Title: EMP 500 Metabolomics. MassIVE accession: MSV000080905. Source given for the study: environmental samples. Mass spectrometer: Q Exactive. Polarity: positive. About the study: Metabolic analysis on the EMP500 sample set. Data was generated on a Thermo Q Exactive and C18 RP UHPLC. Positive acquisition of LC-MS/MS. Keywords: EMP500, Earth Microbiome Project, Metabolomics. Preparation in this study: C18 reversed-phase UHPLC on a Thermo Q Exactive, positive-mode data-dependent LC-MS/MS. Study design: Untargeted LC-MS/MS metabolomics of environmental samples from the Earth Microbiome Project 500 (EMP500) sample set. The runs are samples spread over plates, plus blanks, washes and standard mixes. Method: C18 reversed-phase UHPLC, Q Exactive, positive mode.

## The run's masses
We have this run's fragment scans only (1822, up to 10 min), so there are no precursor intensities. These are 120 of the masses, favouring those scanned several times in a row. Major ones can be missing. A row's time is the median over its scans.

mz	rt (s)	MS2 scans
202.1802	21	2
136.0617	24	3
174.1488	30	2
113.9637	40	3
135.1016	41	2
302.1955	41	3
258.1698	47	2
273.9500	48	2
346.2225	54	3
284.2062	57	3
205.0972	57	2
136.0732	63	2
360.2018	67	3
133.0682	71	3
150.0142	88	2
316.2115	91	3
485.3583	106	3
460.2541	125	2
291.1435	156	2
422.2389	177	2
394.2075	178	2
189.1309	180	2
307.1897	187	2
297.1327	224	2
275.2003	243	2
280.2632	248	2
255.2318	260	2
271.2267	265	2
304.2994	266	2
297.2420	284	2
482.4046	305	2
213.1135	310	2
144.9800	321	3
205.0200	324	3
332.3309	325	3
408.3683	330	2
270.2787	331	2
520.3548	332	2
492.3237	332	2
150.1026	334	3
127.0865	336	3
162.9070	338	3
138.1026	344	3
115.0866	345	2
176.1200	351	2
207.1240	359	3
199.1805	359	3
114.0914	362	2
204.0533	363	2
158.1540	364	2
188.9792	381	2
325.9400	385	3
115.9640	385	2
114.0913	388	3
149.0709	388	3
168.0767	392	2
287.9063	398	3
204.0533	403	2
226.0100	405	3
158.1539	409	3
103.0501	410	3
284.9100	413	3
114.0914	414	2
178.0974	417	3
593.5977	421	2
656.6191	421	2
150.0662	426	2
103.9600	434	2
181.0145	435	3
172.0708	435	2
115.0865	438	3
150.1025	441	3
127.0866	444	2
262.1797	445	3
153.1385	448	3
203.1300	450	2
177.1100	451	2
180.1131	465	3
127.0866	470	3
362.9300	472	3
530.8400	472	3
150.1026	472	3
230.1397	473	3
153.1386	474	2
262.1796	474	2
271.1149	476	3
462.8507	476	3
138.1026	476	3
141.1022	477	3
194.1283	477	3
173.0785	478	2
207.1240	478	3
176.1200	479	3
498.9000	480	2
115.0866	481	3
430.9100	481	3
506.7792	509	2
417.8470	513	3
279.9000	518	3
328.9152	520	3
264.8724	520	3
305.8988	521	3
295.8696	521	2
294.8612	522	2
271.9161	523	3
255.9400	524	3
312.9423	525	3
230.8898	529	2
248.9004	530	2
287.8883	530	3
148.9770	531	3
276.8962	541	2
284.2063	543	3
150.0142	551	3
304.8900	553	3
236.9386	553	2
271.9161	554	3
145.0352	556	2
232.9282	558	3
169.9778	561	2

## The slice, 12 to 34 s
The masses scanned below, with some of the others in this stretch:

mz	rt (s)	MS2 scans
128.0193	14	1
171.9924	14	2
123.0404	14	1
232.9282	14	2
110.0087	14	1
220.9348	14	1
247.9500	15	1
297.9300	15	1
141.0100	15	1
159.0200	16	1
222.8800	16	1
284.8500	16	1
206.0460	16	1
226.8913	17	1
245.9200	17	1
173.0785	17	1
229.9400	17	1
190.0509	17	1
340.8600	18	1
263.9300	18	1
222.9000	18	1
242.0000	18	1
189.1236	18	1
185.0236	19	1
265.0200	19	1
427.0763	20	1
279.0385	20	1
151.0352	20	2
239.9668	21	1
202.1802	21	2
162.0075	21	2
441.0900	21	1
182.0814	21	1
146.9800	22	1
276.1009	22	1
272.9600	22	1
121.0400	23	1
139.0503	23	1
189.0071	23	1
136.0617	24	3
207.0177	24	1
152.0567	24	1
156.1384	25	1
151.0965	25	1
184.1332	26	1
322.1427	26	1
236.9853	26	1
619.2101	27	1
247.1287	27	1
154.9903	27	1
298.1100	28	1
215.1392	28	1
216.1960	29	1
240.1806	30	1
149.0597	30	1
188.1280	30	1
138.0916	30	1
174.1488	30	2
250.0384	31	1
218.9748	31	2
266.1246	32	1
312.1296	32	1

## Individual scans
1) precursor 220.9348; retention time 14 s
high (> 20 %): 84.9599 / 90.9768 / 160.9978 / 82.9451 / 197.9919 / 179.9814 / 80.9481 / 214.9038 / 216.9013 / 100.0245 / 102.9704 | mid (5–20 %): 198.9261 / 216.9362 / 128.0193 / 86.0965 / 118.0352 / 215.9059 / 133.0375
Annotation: Reads as inorganic or metal-containing ion.

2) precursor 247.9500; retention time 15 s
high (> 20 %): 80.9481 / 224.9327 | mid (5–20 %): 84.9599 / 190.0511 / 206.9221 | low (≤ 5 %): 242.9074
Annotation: Reads as inorganic or metal-containing ion.

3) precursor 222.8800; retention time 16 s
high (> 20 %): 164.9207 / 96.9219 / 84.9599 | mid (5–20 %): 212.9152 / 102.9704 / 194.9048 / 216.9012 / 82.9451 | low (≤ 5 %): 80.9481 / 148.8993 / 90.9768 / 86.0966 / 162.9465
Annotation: Reads as inorganic or metal-containing ion.

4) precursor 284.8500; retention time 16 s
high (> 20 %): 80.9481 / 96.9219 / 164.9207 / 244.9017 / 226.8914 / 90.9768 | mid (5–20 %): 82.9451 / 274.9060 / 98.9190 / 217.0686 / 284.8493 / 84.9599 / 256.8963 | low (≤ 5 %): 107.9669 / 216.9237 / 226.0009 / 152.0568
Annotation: Reads as inorganic or metal-containing ion.

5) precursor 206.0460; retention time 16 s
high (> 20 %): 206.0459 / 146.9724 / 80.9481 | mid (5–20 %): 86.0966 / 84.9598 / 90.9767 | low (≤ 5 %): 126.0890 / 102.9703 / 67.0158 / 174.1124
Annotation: [M+Na]+ of C5H13NO4S, probably choline sulfate, C[N+](C)(C)CCOS(=O)(=O)[O-].
Assigned peaks: m/z 206.0459 precursor | m/z 146.9724 C2H4NaO4S+ loss of C3H9N | m/z 126.0890 C5H13NNaO+ (piece *OCC[N+](C)(C)C) | m/z 86.0966 C5H12N+ loss of HNaO4S
Possible structures for C5H13NO4S [M+Na]+ (probability): choline sulfate, C[N+](C)(C)CCOS(=O)(=O)[O-], p=74% | none of these, p=26%

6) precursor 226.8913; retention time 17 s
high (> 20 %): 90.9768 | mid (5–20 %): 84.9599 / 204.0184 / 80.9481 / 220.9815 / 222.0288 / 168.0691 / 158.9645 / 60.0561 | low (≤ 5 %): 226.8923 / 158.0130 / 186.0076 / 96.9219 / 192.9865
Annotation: Reads as inorganic or metal-containing ion.

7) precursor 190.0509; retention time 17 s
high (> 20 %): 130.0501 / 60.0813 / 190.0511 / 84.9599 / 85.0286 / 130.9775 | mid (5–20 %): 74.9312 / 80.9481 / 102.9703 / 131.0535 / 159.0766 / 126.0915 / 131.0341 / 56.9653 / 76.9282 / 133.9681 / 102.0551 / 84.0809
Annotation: Losses from the precursor: C3H9N to 130.9775.

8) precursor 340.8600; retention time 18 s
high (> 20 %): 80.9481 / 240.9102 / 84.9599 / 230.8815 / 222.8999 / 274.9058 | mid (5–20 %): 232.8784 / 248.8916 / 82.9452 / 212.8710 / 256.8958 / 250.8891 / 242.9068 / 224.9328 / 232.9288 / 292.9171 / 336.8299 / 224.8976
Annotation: Reads as inorganic or metal-containing ion.

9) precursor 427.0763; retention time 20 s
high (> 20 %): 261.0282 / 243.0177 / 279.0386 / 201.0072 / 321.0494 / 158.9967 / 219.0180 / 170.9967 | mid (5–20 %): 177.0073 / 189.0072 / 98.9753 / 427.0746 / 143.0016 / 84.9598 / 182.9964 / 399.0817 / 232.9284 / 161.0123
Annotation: Reads as metal adduct ion.

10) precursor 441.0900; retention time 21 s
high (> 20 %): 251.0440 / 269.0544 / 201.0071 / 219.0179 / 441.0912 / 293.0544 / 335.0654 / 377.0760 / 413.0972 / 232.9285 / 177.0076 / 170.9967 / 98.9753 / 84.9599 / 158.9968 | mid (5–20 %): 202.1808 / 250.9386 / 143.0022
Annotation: Losses from the precursor: CO to 413.0972, CH2O2 + H2O to 377.0760.

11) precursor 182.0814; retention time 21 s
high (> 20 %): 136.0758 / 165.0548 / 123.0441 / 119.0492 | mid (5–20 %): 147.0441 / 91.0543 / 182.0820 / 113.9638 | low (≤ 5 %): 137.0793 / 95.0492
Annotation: [M+H]+, C9H11NO3, c1(CC(N)C(=O)O)ccc(O)cc1, Tyrosine [level 2].
Assigned peaks: m/z 182.0820 precursor | m/z 165.0548 C9H9O3+ loss of NH3 | m/z 147.0441 C9H7O2+ loss of H2O + NH3 | m/z 136.0758 C8H10NO+ loss of CH2O2 | m/z 123.0441 C7H7O2+ loss of C2H5NO | m/z 119.0492 C8H7O+ loss of CH5NO2 | m/z 95.0492 C6H7O+ loss of C3H5NO2 | m/z 91.0543 C7H7+ loss of C2H5NO3

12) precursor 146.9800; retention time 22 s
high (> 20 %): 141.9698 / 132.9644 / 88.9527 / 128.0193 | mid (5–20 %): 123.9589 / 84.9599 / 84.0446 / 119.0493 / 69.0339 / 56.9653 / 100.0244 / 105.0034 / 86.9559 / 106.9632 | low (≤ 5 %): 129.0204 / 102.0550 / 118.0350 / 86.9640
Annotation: Reads as inorganic or metal-containing ion.

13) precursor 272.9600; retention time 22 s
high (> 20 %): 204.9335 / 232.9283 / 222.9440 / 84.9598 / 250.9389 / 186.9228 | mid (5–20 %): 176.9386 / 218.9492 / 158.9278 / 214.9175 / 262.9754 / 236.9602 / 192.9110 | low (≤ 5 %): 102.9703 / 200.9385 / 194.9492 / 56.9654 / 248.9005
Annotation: Reads as inorganic or metal-containing ion.

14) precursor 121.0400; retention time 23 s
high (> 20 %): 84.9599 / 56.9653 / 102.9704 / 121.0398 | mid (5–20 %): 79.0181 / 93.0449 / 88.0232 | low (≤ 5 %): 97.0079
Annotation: Ion formula probably C6H5N2O+. Some main peaks are unassigned, so the spectrum may be mixed.

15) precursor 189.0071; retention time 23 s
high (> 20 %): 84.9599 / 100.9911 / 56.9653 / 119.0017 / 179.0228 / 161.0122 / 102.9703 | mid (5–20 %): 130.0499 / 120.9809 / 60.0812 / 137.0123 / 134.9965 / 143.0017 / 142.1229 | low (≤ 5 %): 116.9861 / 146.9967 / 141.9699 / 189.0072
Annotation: Probably not a sample metabolite as such: calcium adduct ion, CaC5H9O5+.

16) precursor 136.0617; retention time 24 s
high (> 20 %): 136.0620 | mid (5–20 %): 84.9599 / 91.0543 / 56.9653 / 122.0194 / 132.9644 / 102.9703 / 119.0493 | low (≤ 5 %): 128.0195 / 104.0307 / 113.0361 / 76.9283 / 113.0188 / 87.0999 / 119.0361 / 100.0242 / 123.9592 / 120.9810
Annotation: Ion formula probably C5H6N5+.

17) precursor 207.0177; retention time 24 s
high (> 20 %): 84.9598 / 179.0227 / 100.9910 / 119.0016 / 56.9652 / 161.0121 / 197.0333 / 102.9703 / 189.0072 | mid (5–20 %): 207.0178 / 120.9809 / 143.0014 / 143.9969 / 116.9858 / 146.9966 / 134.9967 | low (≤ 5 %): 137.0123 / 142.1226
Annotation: Probably not a sample metabolite as such: calcium adduct ion, CaC5H11O6+.

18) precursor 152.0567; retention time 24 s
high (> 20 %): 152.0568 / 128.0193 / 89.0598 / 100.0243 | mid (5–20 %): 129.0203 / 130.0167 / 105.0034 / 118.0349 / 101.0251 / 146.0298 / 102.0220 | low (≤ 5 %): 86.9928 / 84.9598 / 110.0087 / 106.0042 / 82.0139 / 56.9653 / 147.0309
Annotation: Composition C5H6N5O+; not identified further.

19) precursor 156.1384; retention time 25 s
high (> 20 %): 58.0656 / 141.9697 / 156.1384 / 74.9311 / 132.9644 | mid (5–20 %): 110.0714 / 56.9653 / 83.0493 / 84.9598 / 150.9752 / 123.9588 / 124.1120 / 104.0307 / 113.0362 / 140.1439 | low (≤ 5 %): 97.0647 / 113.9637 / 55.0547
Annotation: Ion C9H18NO+, likely [M+H]+ of C9H17NO; structure open.

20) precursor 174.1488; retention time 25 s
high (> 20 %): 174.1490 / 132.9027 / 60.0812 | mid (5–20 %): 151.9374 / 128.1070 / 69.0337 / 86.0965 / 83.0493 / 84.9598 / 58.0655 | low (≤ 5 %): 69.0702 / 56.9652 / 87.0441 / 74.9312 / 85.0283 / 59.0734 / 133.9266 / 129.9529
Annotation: Ion C9H20NO2+, likely [M]+ of C9H20NO2; structure open.
Assigned peaks: m/z 174.1490 precursor | m/z 128.1070 C7H14NO+ loss of C2H6O | m/z 87.0441 C4H7O2+ loss of C5H13N | m/z 86.0965 C5H12N+ loss of C4H8O2 | m/z 85.0283 C4H5O2+ | m/z 83.0493 C5H7O+ | m/z 69.0702 C5H9+ loss of C4H11NO2 | m/z 69.0337 C4H5O+ | m/z 60.0812 C3H10N+ loss of C6H10O2 | m/z 58.0655 C3H8N+ loss of C6H12O2
Possible structures for C9H20NO2 [M]+ (probability): Muscarine, CC1OC(C[N+](C)(C)C)CC1O, p=14% | none of these, p=86%

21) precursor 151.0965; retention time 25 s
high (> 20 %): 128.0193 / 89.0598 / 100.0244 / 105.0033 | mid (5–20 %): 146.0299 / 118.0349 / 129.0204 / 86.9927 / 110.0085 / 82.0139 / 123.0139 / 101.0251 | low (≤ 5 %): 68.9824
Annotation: Composition C6H15O4+; not identified further. Some main peaks are unassigned, so the spectrum may be mixed.

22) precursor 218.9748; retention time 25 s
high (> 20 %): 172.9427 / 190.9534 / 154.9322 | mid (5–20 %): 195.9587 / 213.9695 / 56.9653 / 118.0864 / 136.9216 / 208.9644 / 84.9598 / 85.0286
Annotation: Reads as inorganic or metal-containing ion.

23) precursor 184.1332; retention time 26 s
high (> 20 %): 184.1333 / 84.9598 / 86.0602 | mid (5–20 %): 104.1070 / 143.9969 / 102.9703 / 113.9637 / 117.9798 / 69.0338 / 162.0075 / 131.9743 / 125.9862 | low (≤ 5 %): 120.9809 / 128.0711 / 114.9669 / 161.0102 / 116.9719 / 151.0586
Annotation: Ion formula probably C10H18NO2+.

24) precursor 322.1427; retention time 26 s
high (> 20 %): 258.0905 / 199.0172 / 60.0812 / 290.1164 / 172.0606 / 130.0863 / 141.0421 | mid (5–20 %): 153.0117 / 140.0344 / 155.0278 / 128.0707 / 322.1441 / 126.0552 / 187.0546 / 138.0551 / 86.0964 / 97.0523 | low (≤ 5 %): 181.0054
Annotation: Losses from the precursor: CH4O to 290.1164. By mass alone: 140.0344 C6H6NO3+, 138.0551 C7H8NO2+, 128.0707 C6H10NO2+, 126.0552 C6H8NO2+, 86.0964 C5H12N+, 60.0812 C3H10N+. Tentative formulas, best first: C20H20NO3+, score 0.37.

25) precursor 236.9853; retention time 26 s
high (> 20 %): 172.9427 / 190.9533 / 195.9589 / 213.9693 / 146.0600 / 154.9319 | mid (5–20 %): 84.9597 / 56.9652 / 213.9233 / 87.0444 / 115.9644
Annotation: Reads as inorganic or metal-containing ion.

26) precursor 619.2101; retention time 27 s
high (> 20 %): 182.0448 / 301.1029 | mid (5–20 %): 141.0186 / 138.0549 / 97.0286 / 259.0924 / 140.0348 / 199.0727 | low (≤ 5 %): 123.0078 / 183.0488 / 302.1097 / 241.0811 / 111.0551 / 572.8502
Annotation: By mass alone: 141.0186 C6H5O4+, 140.0348 C6H6NO3+, 97.0286 C5H5O2+. Tentative formulas, best first: C27H36N2NaO13+, score 0.26.

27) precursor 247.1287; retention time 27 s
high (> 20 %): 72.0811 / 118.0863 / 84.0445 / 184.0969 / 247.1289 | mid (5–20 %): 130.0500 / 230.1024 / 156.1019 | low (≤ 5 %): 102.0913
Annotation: [M+H]+ of C10H18N2O5, probably gamma-glutamylvaline, CC(C)C(NC(=O)CCC(N)C(=O)O)C(=O)O.
Assigned peaks: m/z 247.1289 precursor | m/z 230.1024 C10H16NO5+ loss of NH3 | m/z 184.0969 C9H14NO3+ loss of CH5NO2 | m/z 156.1019 C8H14NO2+ loss of C2H5NO3 | m/z 130.0500 C5H8NO3+ (piece *C(=O)CCC(N)C(=O)O) | m/z 118.0863 C5H12NO2+ (piece *NC(C(=O)O)C(C)C) | m/z 84.0445 C4H6NO+ loss of C6H13NO4 | m/z 72.0811 C4H10N+ valine immonium
Possible structures for C10H18N2O5 [M+H]+ (probability): gamma-glutamylvaline, CC(C)C(NC(=O)CCC(N)C(=O)O)C(=O)O, p=71% | 2-amino-5-[[(1S)-1-carboxybutyl]amino]-5-oxopentanoic acid, CCCC(NC(=O)CCC(N)C(=O)O)C(=O)O, p=4% | none of these, p=25%

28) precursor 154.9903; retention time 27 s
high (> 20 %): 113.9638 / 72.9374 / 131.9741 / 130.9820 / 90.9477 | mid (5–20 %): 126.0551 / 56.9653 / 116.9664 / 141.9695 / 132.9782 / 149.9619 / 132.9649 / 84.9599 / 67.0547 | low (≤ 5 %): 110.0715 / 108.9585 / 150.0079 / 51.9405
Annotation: Reads as inorganic or metal-containing ion.

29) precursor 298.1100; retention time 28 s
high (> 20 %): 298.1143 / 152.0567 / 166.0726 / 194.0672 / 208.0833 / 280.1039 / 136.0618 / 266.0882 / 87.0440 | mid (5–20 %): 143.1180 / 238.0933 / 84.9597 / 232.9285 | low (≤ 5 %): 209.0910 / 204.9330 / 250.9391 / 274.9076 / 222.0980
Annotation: By mass alone: 87.0440 C4H7O2+.

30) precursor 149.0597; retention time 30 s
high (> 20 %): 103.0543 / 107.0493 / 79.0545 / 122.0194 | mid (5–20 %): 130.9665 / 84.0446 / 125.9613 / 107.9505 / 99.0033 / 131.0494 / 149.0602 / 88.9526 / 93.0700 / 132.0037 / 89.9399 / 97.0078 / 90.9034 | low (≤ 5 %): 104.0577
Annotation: Ion C9H9O2+, likely [M+H]+ of C9H8O2; structure open.
Assigned peaks: m/z 149.0602 precursor | m/z 131.0494 C9H7O+ loss of H2O | m/z 107.0493 C7H7O+ loss of C2H2O | m/z 103.0543 C8H7+ loss of CH2O2 | m/z 93.0700 C7H9+ loss of C2O2 | m/z 79.0545 C6H7+ loss of C3H2O2

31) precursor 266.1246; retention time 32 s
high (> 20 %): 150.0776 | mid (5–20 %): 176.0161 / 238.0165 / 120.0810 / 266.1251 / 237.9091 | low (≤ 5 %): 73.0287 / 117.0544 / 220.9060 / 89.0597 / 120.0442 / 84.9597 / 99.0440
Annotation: Ion C11H16N5O3+, likely [M+H]+ of C11H15N5O3; structure open.
Assigned peaks: m/z 266.1251 precursor | m/z 150.0776 C6H8N5+ loss of C5H8O3 | m/z 120.0810 C8H10N+ loss of C3H6N4O3 | m/z 117.0544 C5H9O3+ loss of C6H7N5 | m/z 73.0287 C3H5O2+ loss of C8H11N5O
Possible structures for C11H15N5O3 [M+H]+ (probability): N6-Methyl-deoxyadenosine, CNc1ncnc2c1ncn2C1CC(O)C(CO)O1, p=17% | none of these, p=83%

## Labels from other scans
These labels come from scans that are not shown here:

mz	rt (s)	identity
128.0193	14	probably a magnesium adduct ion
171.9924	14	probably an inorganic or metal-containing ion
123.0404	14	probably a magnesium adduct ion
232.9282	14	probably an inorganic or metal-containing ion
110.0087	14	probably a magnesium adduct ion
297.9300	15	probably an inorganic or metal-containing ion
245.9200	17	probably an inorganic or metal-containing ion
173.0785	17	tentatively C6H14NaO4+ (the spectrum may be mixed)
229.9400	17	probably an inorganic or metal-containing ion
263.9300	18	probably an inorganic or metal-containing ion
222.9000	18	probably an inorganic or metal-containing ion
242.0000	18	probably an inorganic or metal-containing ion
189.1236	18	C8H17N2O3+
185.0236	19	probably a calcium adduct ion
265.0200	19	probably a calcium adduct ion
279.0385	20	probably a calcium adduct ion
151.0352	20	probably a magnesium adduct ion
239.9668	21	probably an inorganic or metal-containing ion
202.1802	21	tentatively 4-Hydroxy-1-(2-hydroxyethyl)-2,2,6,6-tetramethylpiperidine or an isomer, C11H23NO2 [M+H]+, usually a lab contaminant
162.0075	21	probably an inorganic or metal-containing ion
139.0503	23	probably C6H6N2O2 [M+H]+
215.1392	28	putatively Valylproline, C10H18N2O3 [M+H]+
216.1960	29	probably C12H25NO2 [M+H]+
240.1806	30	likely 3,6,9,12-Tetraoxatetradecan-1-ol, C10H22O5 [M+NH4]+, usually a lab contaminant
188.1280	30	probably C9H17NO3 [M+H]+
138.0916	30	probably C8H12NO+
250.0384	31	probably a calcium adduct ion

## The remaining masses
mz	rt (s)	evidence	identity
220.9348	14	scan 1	probably an inorganic or metal-containing ion
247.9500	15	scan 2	probably an inorganic or metal-containing ion
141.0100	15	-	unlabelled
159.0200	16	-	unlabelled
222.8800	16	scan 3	probably an inorganic or metal-containing ion
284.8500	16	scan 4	probably an inorganic or metal-containing ion
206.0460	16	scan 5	likely choline sulfate, C5H13NO4S [M+Na]+
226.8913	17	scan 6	probably an inorganic or metal-containing ion
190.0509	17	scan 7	unlabelled
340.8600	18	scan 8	probably an inorganic or metal-containing ion
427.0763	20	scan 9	probably a metal adduct ion
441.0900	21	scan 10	unlabelled
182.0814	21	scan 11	putatively Tyrosine, C9H11NO3 [M+H]+
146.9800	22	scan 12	probably an inorganic or metal-containing ion
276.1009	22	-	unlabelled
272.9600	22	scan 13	probably an inorganic or metal-containing ion
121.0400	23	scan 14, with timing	probably [M+H-H2O]+ of the molecule that gives 139.0503 (C6H6N2O2)
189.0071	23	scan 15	probably a calcium adduct ion
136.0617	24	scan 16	tentatively C5H6N5+
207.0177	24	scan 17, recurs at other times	probably a calcium adduct ion (perhaps background, or a peak's tail)
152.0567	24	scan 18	probably C5H6N5O+
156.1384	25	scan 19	probably C9H17NO [M+H]+
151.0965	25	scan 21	probably C6H15O4+ (the spectrum may be mixed)
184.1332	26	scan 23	tentatively C10H18NO2+
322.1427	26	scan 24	unlabelled
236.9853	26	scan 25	probably an inorganic or metal-containing ion
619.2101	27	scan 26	unlabelled
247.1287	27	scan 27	likely gamma-glutamylvaline, C10H18N2O5 [M+H]+
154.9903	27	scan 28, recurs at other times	probably an inorganic or metal-containing ion (perhaps background, or a peak's tail)
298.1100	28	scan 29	unlabelled
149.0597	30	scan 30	probably C9H8O2 [M+H]+
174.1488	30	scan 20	probably C9H20NO2 [M]+
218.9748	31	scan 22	probably an inorganic or metal-containing ion
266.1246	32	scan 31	probably C11H15N5O3 [M+H]+
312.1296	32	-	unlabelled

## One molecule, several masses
- At 23 s, 2 masses probably come from one molecule, C6H6N2O2: 139.0503 [M+H]+ and 121.0400 [M+H-H2O]+.